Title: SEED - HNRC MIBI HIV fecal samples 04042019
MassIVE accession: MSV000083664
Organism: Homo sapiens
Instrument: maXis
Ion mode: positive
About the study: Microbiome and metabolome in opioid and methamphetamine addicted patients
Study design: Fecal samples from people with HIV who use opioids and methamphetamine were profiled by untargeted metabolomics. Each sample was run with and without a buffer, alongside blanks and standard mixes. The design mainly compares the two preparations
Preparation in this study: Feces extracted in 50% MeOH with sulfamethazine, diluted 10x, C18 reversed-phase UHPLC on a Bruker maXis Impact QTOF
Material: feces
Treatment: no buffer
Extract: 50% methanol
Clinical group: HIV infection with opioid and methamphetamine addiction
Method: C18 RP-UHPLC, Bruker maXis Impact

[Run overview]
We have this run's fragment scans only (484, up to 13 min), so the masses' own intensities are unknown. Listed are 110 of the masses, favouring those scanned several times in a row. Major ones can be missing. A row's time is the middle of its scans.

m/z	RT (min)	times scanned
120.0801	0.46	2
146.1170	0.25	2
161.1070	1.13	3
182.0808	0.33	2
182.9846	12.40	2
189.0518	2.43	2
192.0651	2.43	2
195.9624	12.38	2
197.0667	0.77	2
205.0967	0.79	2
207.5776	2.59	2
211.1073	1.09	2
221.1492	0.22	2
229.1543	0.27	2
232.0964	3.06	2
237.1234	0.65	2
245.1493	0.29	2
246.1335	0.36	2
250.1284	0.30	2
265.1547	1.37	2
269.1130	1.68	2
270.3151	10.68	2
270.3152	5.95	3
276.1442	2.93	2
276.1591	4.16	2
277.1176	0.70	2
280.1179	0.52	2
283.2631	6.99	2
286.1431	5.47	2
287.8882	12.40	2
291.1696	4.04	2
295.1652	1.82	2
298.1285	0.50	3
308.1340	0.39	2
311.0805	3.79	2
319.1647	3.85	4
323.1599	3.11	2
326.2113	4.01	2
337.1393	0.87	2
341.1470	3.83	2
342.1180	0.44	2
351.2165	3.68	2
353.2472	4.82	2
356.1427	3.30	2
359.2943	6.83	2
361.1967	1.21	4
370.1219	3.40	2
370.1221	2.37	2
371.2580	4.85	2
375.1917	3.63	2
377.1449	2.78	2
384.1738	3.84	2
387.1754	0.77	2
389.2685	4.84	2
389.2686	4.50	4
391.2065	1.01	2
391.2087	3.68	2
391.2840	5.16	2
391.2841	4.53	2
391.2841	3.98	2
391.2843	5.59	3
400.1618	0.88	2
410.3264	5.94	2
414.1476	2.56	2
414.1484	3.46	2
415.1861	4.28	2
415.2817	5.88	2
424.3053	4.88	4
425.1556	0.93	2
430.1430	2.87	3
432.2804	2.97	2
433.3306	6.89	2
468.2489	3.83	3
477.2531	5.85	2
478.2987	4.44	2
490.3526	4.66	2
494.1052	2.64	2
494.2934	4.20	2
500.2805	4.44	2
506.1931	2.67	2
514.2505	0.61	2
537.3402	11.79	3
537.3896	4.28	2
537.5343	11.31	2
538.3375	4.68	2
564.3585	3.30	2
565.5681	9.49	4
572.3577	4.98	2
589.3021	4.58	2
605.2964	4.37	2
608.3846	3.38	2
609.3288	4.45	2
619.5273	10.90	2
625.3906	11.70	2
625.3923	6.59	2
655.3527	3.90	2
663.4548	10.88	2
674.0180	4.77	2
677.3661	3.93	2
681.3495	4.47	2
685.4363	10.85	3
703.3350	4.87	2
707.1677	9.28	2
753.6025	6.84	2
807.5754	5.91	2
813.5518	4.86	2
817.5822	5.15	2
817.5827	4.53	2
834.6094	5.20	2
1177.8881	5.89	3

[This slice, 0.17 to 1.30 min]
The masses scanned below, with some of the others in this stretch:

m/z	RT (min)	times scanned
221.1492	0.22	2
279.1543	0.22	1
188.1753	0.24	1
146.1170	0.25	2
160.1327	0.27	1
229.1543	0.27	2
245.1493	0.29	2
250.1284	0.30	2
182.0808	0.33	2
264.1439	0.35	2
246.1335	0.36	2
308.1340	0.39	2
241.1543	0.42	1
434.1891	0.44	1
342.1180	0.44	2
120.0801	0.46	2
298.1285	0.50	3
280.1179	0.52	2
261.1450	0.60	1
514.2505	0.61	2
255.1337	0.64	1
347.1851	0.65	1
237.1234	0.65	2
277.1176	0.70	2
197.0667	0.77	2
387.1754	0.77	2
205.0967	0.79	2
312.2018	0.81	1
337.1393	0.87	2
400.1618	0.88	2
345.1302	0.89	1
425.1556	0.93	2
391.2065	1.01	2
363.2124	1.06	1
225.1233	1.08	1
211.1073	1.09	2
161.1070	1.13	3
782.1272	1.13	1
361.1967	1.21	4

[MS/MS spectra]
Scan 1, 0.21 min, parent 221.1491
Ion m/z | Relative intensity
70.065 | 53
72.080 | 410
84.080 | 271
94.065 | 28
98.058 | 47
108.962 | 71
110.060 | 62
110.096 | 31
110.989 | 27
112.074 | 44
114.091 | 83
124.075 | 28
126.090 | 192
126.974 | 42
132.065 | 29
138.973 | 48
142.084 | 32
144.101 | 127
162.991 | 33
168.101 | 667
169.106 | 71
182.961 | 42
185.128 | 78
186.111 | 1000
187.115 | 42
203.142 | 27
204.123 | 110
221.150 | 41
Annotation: C9H21N2O4+; most likely C9H20N2O4 as [M+H]+. No structure assigned. Confidence 0.93.
Peak formulas, by exact mass:
- 70.065 = C4H8N+
- 72.080 = C4H10N+
- 84.080 = C5H10N+
- 110.060 = C6H8NO+
- 112.074 = C6H10NO+
- 114.091 = C6H12NO+
- 126.090 = C7H12NO+
- 144.101 = C7H14NO2+ (loss of C2H7NO2)
- 168.101 = C9H14NO2+ (loss of 2 H2O + NH3)
- 185.128 = C9H17N2O2+ (loss of 2 H2O)
- 186.111 = C9H16NO3+ (loss of H2O + NH3)
- 204.123 = C9H18NO4+ (loss of NH3)
- 221.150 = C9H21N2O4+ (precursor)
Candidates for C9H20N2O4 [M+H]+, with the chance of each:
- NCCCCNCC(=O)C(O)C(O)CO (in silico): 0.18
- other: 0.82

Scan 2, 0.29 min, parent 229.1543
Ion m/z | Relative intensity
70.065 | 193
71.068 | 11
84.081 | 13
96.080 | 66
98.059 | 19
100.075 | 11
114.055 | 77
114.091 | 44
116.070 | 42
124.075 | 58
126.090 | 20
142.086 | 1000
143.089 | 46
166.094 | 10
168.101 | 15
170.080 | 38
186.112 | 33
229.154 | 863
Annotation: The ion is C11H21N2O3+. Confidence 0.99.
Peak formulas, by exact mass:
- 70.065 = C4H8N+
- 96.080 = C6H10N+
- 114.055 = C5H8NO2+
- 114.091 = C6H12NO+
- 116.070 = C5H10NO2+
- 124.075 = C7H10NO+
- 142.086 = C7H12NO2+ (loss of C4H9NO)
- 229.154 = C11H21N2O3+ (precursor)

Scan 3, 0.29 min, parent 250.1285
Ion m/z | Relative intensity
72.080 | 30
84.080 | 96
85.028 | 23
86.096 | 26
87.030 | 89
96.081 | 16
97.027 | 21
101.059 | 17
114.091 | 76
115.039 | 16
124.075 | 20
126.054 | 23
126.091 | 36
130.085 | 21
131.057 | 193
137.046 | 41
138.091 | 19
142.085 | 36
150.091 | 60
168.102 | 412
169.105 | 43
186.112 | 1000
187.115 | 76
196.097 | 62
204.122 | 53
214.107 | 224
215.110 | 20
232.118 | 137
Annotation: C10H20NO6+; most likely C10H19NO6 as [M+H]+. No structure assigned. Confidence 0.98.
Peak formulas, by exact mass:
- 84.080 = C5H10N+
- 114.091 = C6H12NO+
- 150.091 = C9H12NO+
- 168.102 = C9H14NO2+
- 186.112 = C9H16NO3+ (loss of CH2O2 + H2O)
- 196.097 = C10H14NO3+ (loss of 3 H2O)
- 204.122 = C9H18NO4+ (loss of CH2O2)
- 214.107 = C10H16NO4+ (loss of 2 H2O)
- 232.118 = C10H18NO5+ (loss of H2O)
Candidates for C10H19NO6 [M+H]+, with the chance of each:
- CC(C)C(NCC(=O)C(O)C(O)CO)C(=O)O: 0.30
- O=C(O)CCCCNCC1(O)OCC(O)C1O: 0.08
- other: 0.62

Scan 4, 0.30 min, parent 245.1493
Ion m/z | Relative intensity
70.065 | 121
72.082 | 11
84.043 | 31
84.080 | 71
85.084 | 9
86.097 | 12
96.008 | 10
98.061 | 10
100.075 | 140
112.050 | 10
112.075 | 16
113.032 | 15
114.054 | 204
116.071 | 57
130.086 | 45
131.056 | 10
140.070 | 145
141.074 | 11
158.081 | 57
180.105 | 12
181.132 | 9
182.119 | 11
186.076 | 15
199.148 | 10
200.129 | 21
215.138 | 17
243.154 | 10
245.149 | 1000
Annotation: C11H21N2O4+; most likely C11H21N2O4 as [M]+. No structure assigned. Confidence 0.90.
Peak formulas, by exact mass:
- 70.065 = C4H8N+
- 84.043 = C4H6NO+
- 84.080 = C5H10N+
- 96.008 = C4H2NO2+
- 98.061 = C5H8NO+
- 100.075 = C5H10NO+
- 112.075 = C6H10NO+
- 114.054 = C5H8NO2+
- 116.071 = C5H10NO2+
- 130.086 = C6H12NO2+
- 140.070 = C7H10NO2+
- 158.081 = C7H12NO3+ (loss of C4H9NO)
- 186.076 = C8H12NO4+ (loss of C3H9N)
- 215.138 = C10H19N2O3+ (loss of CH2O)
- 245.149 = C11H21N2O4+ (precursor)
Candidates for C11H21N2O4 [M]+, with the chance of each:
- C[N+](C)(C)C(CO)C(=O)N1CCCC1C(=O)O (in silico): 0.18
- other: 0.82

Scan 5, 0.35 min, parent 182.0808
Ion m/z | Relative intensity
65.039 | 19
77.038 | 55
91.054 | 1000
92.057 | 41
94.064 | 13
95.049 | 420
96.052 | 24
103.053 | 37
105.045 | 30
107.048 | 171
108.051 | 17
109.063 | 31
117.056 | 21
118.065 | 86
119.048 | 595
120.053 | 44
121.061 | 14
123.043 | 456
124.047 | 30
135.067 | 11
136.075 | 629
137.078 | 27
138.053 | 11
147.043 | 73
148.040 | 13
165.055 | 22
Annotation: Putatively Tyrosine (C9H11NO3, [M+H]+): NC(Cc1ccc(O)cc1)C(=O)O.
Peak formulas, by exact mass:
- 77.038 = C6H5+ phenyl
- 91.054 = C7H7+ benzyl/tropylium
- 95.049 = C6H7O+ from *c1ccc(O)cc1
- 103.053 = C8H7+ (loss of CH5NO3)
- 107.048 = C7H7O+ hydroxybenzyl
- 109.063 = C7H9O+ from *Cc1ccc(O)cc1
- 118.065 = C8H8N+ (loss of CH2O2 + H2O)
- 119.048 = C8H7O+ (loss of CH5NO2)
- 123.043 = C7H7O2+ (loss of C2H5NO)
- 136.075 = C8H10NO+ tyrosine immonium
- 147.043 = C9H7O2+ (loss of H2O + NH3)
- 165.055 = C9H9O3+ (loss of NH3)

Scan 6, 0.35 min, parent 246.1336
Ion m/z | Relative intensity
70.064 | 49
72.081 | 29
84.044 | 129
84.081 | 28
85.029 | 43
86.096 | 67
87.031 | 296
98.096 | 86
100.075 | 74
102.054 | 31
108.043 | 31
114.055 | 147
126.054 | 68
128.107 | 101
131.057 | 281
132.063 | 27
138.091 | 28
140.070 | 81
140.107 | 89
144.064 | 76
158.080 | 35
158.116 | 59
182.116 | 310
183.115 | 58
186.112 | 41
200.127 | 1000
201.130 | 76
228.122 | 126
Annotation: The ion is C11H20NO5+. Confidence 0.99. Likely class: Carboxylic acids and derivatives.
Peak formulas, by exact mass:
- 70.064 = C4H8N+
- 84.044 = C4H6NO+
- 85.029 = C4H5O2+
- 86.096 = C5H12N+
- 98.096 = C6H12N+
- 100.075 = C5H10NO+
- 114.055 = C5H8NO2+
- 126.054 = C6H8NO2+
- 128.107 = C7H14NO+
- 140.070 = C7H10NO2+
- 140.107 = C8H14NO+
- 144.064 = C6H10NO3+
- 158.116 = C8H16NO2+ (loss of C3H4O3)
- 182.116 = C10H16NO2+ (loss of CH2O2 + H2O)
- 186.112 = C9H16NO3+ (loss of C2H4O2)
- 200.127 = C10H18NO3+ (loss of CH2O2)
- 228.122 = C11H18NO4+ (loss of H2O)
Candidates for C11H19NO5 [M+H]+, with the chance of each:
- CC(C)CC(C(=O)O)N1CC(O)CC1C(=O)O: 0.12
- other: 0.88

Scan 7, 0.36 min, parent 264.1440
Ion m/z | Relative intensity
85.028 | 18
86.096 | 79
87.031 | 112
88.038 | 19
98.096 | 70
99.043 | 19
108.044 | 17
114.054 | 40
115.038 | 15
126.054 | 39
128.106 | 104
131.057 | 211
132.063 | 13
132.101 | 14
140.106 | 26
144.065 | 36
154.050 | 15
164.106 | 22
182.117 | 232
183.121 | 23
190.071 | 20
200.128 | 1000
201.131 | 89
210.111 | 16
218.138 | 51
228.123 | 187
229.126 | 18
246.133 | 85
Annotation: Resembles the [M+H]+ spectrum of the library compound (CC(C)(C)C(N)C(=O)OCC(=O)C(O)C(O)C(O)CO, m/z 294.1547); the precursor differs by -CH2O. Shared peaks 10, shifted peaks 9. Ion C11H22NO6+, neutral C11H21NO6. The formula is firmer than the structure.
Peak formulas, by exact mass:
- 85.028 = C4H5O2+
- 86.096 = C5H12N+
- 98.096 = C6H12N+
- 126.054 = C6H8NO2+
- 128.106 = C7H14NO+
- 132.101 = C6H14NO2+
- 140.106 = C8H14NO+
- 164.106 = C10H14NO+
- 182.117 = C10H16NO2+
- 200.128 = C10H18NO3+ (loss of CH2O2 + H2O)
- 210.111 = C11H16NO3+ (loss of 3 H2O)
- 218.138 = C10H20NO4+ (loss of CH2O2)
- 228.123 = C11H18NO4+ (loss of 2 H2O)
- 246.133 = C11H20NO5+ (loss of H2O)

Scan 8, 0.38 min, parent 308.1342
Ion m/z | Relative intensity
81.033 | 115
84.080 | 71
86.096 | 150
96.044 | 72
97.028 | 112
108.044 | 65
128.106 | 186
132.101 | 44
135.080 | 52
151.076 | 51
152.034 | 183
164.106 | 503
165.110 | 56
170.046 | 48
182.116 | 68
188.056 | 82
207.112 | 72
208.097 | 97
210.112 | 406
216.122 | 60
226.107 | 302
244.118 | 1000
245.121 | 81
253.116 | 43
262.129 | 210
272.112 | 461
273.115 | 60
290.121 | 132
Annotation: C12H22NO8+; most likely C12H21NO8 as [M+H]+. No structure assigned. Confidence 0.97. Likely class: Carboxylic acids and derivatives.
Peak formulas, by exact mass:
- 81.033 = C5H5O+
- 84.080 = C5H10N+
- 86.096 = C5H12N+
- 96.044 = C5H6NO+
- 97.028 = C5H5O2+
- 108.044 = C6H6NO+
- 128.106 = C7H14NO+
- 132.101 = C6H14NO2+
- 135.080 = C9H11O+
- 152.034 = C7H6NO3+
- 164.106 = C10H14NO+
- 182.116 = C10H16NO2+
- 208.097 = C11H14NO3+
- 210.112 = C11H16NO3+
- 216.122 = C10H18NO4+ (loss of C2H4O4)
- 244.118 = C11H18NO5+ (loss of CH2O2 + H2O)
- 272.112 = C12H18NO6+ (loss of 2 H2O)
- 290.121 = C12H20NO7+ (loss of H2O)
Candidates for C12H21NO8 [M+H]+, with the chance of each:
- CC(C)CC(NC(=O)C1OC(O)C(O)C(O)C1O)C(=O)O (in silico): 0.17
- CC(C)CC(NC(=O)C(O)C(O)C(O)C(O)C=O)C(=O)O (in silico): 0.04
- other: 0.79

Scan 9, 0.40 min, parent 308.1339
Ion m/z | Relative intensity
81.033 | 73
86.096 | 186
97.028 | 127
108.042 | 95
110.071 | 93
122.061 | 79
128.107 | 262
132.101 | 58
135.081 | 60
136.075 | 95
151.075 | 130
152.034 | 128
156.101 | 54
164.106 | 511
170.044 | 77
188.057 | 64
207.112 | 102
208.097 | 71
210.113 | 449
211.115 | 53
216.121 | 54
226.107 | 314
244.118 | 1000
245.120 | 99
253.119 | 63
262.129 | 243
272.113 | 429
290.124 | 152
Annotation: C12H22NO8+; most likely C12H21NO8 as [M+H]+. No structure assigned.

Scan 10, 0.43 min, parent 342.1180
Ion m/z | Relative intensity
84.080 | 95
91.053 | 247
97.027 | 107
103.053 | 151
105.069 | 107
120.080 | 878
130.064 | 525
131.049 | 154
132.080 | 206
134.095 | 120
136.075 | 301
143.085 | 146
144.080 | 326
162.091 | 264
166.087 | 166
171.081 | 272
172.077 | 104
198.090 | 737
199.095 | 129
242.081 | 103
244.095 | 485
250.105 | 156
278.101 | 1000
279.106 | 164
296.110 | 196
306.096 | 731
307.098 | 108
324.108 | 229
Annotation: C15H20NO8+; most likely C15H19NO8 as [M+H]+. No structure assigned. Confidence 0.98. Likely class: Carboxylic acids and derivatives.
Peak formulas, by exact mass:
- 84.080 = C5H10N+
- 91.053 = C7H7+
- 97.027 = C5H5O2+
- 103.053 = C8H7+
- 105.069 = C8H9+
- 120.080 = C8H10N+
- 130.064 = C9H8N+
- 131.049 = C9H7O+
- 132.080 = C9H10N+
- 134.095 = C9H12N+
- 136.075 = C8H10NO+
- 143.085 = C11H11+
- 144.080 = C10H10N+
- 162.091 = C10H12NO+
- 171.081 = C12H11O+
- 198.090 = C13H12NO+
- 244.095 = C14H14NO3+
- 250.105 = C13H16NO4+ (loss of C2H4O4)
- 278.101 = C14H16NO5+ (loss of CH2O2 + H2O)
- 306.096 = C15H16NO6+ (loss of 2 H2O)
Candidates for C15H19NO8 [M+H]+, with the chance of each:
- O=C(O)C(Cc1ccccc1)NCC(=O)C(O)C(O)C(O)C(=O)O: 0.13
- O=C(O)C(Cc1ccccc1)NC(=O)C1OC(O)C(O)C(O)C1O (in silico): 0.11
- other: 0.76

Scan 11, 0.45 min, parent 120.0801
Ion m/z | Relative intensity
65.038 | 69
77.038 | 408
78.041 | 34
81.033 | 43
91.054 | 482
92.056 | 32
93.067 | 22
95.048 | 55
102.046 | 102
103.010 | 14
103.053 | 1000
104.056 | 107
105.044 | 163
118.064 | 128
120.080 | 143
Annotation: The ion is C8H10N+. Confidence 1.00.
Peak formulas, by exact mass:
- 65.038 = C5H5+ (loss of C3H5N)
- 77.038 = C6H5+ (loss of C2H5N)
- 91.054 = C7H7+ (loss of CH3N)
- 102.046 = C8H6+•
- 103.053 = C8H7+ (loss of NH3)
- 120.080 = C8H10N+ (precursor)

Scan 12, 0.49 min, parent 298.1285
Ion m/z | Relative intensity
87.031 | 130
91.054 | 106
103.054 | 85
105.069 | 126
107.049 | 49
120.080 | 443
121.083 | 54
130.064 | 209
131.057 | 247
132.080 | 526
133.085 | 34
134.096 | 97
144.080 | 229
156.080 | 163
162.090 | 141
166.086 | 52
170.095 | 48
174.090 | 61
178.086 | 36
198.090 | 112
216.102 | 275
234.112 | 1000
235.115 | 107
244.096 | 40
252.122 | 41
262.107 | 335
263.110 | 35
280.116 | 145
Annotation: C14H20NO6+; most likely C14H19NO6 as [M+H]+. No structure assigned. Confidence 0.99. Likely class: Carboxylic acids and derivatives.
Peak formulas, by exact mass:
- 91.054 = C7H7+
- 103.054 = C8H7+
- 105.069 = C8H9+
- 107.049 = C7H7O+
- 120.080 = C8H10N+
- 130.064 = C9H8N+
- 132.080 = C9H10N+
- 134.096 = C9H12N+
- 144.080 = C10H10N+
- 156.080 = C11H10N+
- 162.090 = C10H12NO+
- 166.086 = C9H12NO2+
- 170.095 = C12H12N+
- 174.090 = C11H12NO+
- 198.090 = C13H12NO+
- 216.102 = C13H14NO2+
- 234.112 = C13H16NO3+ (loss of CH2O2 + H2O)
- 252.122 = C13H18NO4+ (loss of CH2O2)
- 262.107 = C14H16NO4+ (loss of 2 H2O)
- 280.116 = C14H18NO5+ (loss of H2O)
Candidates for C14H19NO6 [M+H]+, with the chance of each:
- O=C(O)C(Cc1ccccc1)NCC1(O)OCC(O)C1O: 0.28
- O=CC(NC(Cc1ccccc1)C(=O)O)C(O)C(O)CO (in silico): 0.05
- O=C(O)C(Cc1ccccc1)N=CC(O)C(O)C(O)CO (in silico): 0.03
- other: 0.64

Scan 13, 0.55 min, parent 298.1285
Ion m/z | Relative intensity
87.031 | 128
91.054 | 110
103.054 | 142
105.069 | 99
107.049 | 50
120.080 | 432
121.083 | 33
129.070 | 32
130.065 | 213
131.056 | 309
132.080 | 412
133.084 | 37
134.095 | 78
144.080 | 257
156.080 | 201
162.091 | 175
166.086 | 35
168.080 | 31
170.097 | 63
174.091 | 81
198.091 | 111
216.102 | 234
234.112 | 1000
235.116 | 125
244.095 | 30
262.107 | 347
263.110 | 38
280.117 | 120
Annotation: C14H20NO6+; most likely C14H19NO6 as [M+H]+. No structure assigned. Confidence 0.99. Likely class: Carboxylic acids and derivatives.
Peak formulas, by exact mass:
- 91.054 = C7H7+
- 103.054 = C8H7+
- 105.069 = C8H9+
- 107.049 = C7H7O+
- 120.080 = C8H10N+
- 130.065 = C9H8N+
- 132.080 = C9H10N+
- 134.095 = C9H12N+
- 144.080 = C10H10N+
- 156.080 = C11H10N+
- 162.091 = C10H12NO+
- 174.091 = C11H12NO+
- 198.091 = C13H12NO+
- 216.102 = C13H14NO2+
- 234.112 = C13H16NO3+ (loss of CH2O2 + H2O)
- 262.107 = C14H16NO4+ (loss of 2 H2O)
- 280.117 = C14H18NO5+ (loss of H2O)
Candidates for C14H19NO6 [M+H]+, with the chance of each:
- O=C(O)C(Cc1ccccc1)NCC1(O)OCC(O)C1O: 0.28
- O=CC(NC(Cc1ccccc1)C(=O)O)C(O)C(O)CO (in silico): 0.05
- O=C(O)C(Cc1ccccc1)N=CC(O)C(O)C(O)CO (in silico): 0.03
- other: 0.64

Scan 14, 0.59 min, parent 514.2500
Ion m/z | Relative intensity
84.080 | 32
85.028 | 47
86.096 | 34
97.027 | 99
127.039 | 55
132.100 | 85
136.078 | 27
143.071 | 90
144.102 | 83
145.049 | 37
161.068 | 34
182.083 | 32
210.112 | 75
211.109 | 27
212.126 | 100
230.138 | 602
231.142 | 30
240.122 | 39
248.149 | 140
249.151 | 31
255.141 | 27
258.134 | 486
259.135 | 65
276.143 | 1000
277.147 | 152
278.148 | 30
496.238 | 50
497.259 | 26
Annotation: Low-mass fragments fit 127.039 C6H7O3+.

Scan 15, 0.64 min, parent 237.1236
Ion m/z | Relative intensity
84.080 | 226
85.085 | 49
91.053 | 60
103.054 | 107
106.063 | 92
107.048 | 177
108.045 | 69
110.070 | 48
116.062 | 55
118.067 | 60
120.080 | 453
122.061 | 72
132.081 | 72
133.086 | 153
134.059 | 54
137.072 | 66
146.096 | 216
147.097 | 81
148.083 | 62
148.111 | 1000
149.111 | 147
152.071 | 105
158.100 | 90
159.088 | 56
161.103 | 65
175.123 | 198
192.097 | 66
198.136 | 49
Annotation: The ion is C12H17N2O3+. Confidence 0.99.
Peak formulas, by exact mass:
- 84.080 = C5H10N+
- 91.053 = C7H7+
- 103.054 = C8H7+
- 107.048 = C7H7O+
- 108.045 = C6H6NO+
- 120.080 = C8H10N+
- 134.059 = C8H8NO+
- 146.096 = C10H12N+ (loss of C2H5NO3)
- 148.111 = C10H14N+ (loss of C2H3NO3)
- 175.123 = C11H15N2+ (loss of CH2O3)

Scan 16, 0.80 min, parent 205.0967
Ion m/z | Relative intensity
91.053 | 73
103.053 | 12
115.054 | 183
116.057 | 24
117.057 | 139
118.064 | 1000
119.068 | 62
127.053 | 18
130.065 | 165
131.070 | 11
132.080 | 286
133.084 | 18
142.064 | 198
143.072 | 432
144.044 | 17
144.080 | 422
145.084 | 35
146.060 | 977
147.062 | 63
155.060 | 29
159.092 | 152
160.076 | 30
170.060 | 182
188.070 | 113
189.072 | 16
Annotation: Putatively Tryptophan (C11H12N2O2, [M+H]+): NC(Cc1c[nH]c2ccccc12)C(=O)O.
Peak formulas, by exact mass:
- 91.053 = C7H7+
- 115.054 = C9H7+ (loss of C2H6N2O2)
- 117.057 = C8H7N+•
- 118.064 = C8H8N+ from *c1c[nH]c2ccccc12
- 127.053 = C10H7+ (loss of CH6N2O2)
- 130.065 = C9H8N+ indolylmethyl (quinolinium)
- 132.080 = C9H10N+ from *Cc1c[nH]c2ccccc12
- 142.064 = C10H8N+ (loss of CH5NO2)
- 143.072 = C10H9N+•
- 144.080 = C10H10N+ (loss of CH3NO2)
- 146.060 = C9H8NO+ (loss of C2H5NO)
- 159.092 = C10H11N2+ tryptophan immonium
- 170.060 = C11H8NO+ (loss of H2O + NH3)
- 188.070 = C11H10NO2+ (loss of NH3)

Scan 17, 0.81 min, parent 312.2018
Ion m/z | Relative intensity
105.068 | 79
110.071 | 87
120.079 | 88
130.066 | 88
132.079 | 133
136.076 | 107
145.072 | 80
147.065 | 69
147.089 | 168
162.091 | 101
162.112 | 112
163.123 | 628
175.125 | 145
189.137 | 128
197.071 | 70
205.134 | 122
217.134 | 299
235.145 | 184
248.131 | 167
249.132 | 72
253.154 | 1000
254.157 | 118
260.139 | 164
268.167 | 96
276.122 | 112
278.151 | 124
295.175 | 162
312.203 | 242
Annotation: Losses from the precursor: NH3 to 295.175. Low-mass fragments fit 162.112 C7H16NO3+.

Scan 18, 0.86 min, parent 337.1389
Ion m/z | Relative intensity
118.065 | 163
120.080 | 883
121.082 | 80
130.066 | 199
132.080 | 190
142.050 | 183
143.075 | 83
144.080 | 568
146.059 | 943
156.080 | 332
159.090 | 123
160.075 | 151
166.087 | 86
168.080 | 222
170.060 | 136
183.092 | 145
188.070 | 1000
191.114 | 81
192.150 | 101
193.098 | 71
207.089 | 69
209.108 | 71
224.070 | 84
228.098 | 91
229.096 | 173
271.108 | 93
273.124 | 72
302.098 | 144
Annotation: C16H21N2O6+; most likely C16H20N2O6 as [M+H]+. No structure assigned. Confidence 0.94.
Peak formulas, by exact mass:
- 118.065 = C8H8N+
- 120.080 = C8H10N+
- 132.080 = C9H10N+
- 142.050 = C6H8NO3+
- 144.080 = C10H10N+
- 146.059 = C9H8NO+
- 156.080 = C11H10N+
- 159.090 = C10H11N2+
- 160.075 = C10H10NO+
- 168.080 = C12H10N+
- 170.060 = C11H8NO+
- 183.092 = C12H11N2+
- 188.070 = C11H10NO2+
- 192.150 = C13H20O+•
- 224.070 = C14H10NO2+
- 229.096 = C13H13N2O2+
Candidates for C16H20N2O6 [M+H]+, with the chance of each:
- NC(Cc1cn(C2OCC(O)C(O)C2O)c2ccccc12)C(=O)O: 0.11
- NC(Cc1cn(C2OC(CO)C(O)C2O)c2ccccc12)C(=O)O (in silico): 0.09
- O=C(O)C1Cc2c([nH]c3ccccc23)C(C(O)C(O)C(O)CO)N1: 0.08
- NC(Cc1c(C2OCC(O)C(O)C2O)[nH]c2ccccc12)C(=O)O: 0.07
- other: 0.65

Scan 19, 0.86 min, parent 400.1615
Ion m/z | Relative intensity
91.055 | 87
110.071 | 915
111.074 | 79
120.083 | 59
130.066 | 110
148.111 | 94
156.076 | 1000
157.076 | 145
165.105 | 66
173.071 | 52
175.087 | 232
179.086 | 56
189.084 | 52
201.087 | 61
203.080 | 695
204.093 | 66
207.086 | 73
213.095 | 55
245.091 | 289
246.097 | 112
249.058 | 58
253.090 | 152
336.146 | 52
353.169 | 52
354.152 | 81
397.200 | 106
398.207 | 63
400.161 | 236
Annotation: C19H22N5O5+; most likely C19H21N5O5 as [M+H]+. No structure assigned. Confidence 0.90. Likely class: Carboxylic acids and derivatives.
Peak formulas, by exact mass:
- 110.071 = C5H8N3+
- 148.111 = C10H14N+
- 156.076 = C6H10N3O2+
- 157.076 = C10H9N2+
- 201.087 = C8H13N2O4+
- 203.080 = C11H11N2O2+
- 207.086 = C9H11N4O2+
- 245.091 = C13H13N2O3+
- 246.097 = C11H12N5O2+
- 400.161 = C19H22N5O5+ (precursor)
Candidates for C19H21N5O5 [M+H]+, with the chance of each:
- O=C(CC1NC(=O)C(Cc2ccccc2)NC1=O)NC(Cc1cnc[nH]1)C(=O)O (in silico): 0.12
- CC(=O)NC(=Cc1ccc(NC(C)=O)cc1)C(=O)NC(Cc1cnc[nH]1)C(=O)O (in silico): 0.04
- O=C(CNC(Cc1c[nH]c2ccccc12)C(=O)O)NC(Cc1cnc[nH]1)C(=O)O (in silico): 0.03
- other: 0.81

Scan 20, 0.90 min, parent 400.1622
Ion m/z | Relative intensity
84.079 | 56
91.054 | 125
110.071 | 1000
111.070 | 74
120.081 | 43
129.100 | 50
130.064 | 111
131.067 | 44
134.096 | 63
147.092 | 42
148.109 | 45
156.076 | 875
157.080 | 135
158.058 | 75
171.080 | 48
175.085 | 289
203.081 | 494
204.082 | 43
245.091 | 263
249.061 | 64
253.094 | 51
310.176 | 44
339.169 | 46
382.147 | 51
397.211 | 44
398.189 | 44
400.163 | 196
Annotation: C19H22N5O5+; most likely C19H21N5O5 as [M+H]+. No structure assigned. Confidence 0.91.
Peak formulas, by exact mass:
- 91.054 = C7H7+
- 110.071 = C5H8N3+
- 120.081 = C8H10N+
- 130.064 = C9H8N+
- 134.096 = C9H12N+
- 147.092 = C9H11N2+
- 156.076 = C6H10N3O2+
- 158.058 = C10H8NO+
- 171.080 = C12H11O+
- 175.085 = C8H9N5+•
- 203.081 = C11H11N2O2+
- 245.091 = C13H13N2O3+
- 249.061 = C10H9N4O4+
- 400.163 = C19H22N5O5+ (precursor)
Candidates for C19H21N5O5 [M+H]+, with the chance of each:
- O=C(CC1NC(=O)C(Cc2ccccc2)NC1=O)NC(Cc1cnc[nH]1)C(=O)O (in silico): 0.12
- CC(=O)NC(=Cc1ccc(NC(C)=O)cc1)C(=O)NC(Cc1cnc[nH]1)C(=O)O (in silico): 0.04
- O=C(CNC(Cc1c[nH]c2ccccc12)C(=O)O)NC(Cc1cnc[nH]1)C(=O)O (in silico): 0.03
- other: 0.81

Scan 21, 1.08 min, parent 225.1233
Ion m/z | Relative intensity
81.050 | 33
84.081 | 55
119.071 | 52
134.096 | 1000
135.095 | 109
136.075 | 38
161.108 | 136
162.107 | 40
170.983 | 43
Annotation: Ion formula probably C11H17N2O3+. Confidence 0.63.
Peak formulas, by exact mass:
- 84.081 = C5H10N+
- 119.071 = C5H11O3+
- 134.096 = C9H12N+ (loss of C2H5NO3)

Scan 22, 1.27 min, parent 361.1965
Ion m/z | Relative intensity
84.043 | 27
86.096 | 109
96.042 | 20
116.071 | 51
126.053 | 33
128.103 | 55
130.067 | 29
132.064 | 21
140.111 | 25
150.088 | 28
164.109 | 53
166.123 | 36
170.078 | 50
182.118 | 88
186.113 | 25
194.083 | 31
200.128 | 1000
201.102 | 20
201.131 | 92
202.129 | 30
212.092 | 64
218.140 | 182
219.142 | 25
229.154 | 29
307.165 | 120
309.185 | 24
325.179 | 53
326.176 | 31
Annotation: The ion is C16H29N2O7+. Confidence 0.93.
Peak formulas, by exact mass:
- 86.096 = C5H12N+
- 116.071 = C5H10NO2+
- 182.118 = C10H16NO2+
- 200.128 = C10H18NO3+
- 218.140 = C13H18N2O+•

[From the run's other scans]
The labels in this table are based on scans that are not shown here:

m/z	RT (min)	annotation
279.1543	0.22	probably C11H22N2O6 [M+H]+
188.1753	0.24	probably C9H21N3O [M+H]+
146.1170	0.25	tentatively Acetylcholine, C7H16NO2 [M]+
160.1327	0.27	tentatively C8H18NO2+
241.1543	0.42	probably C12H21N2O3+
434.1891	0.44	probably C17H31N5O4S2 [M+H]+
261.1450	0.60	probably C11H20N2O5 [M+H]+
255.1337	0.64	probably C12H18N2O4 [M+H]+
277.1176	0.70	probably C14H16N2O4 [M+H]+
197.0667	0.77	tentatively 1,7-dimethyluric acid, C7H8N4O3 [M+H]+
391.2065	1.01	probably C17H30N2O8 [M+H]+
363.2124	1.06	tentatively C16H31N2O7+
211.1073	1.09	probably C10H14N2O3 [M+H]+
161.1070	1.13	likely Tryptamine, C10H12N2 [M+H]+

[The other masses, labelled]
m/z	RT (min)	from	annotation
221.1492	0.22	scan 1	probably C9H20N2O4 [M+H]+
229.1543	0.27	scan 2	C11H21N2O3+
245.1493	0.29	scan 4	probably C11H21N2O4 [M]+
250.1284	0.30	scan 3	probably C10H19NO6 [M+H]+
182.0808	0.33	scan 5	putatively Tyrosine, C9H11NO3 [M+H]+
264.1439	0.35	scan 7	probably C11H21NO6 [M+H]+
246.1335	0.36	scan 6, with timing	probably [M+H-H2O]+ of the molecule that gives 264.1439 (C11H21NO6)
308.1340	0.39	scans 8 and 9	probably C12H21NO8 [M+H]+
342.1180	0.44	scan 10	probably C15H19NO8 [M+H]+
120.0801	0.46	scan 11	C8H10N+
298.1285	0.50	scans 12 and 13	probably C14H19NO6 [M+H]+
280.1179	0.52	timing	probably [M+H-H2O]+ of the molecule that gives 298.1285 (C14H19NO6)
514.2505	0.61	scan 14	no label
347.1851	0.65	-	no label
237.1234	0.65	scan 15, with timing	probably [M+H-H2O]+ of the molecule that gives 255.1337 (C12H18N2O4)
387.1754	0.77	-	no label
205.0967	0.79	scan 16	putatively Tryptophan, C11H12N2O2 [M+H]+
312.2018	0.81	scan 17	no label
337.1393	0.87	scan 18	probably C16H20N2O6 [M+H]+
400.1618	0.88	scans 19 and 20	probably C19H21N5O5 [M+H]+
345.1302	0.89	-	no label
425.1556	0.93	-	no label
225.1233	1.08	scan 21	tentatively C11H17N2O3+
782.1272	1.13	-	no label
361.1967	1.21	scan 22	C16H29N2O7+

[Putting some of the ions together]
- At 0.35 min, 2 masses probably come from one molecule, C11H21NO6: 264.1439 [M+H]+ and 246.1335 [M+H-H2O]+.
- At 0.50 min, 2 masses probably come from one molecule, C14H19NO6: 298.1285 [M+H]+ and 280.1179 [M+H-H2O]+.
- At 0.64 min, 2 masses probably come from one molecule, C12H18N2O4: 255.1337 [M+H]+ and 237.1234 [M+H-H2O]+.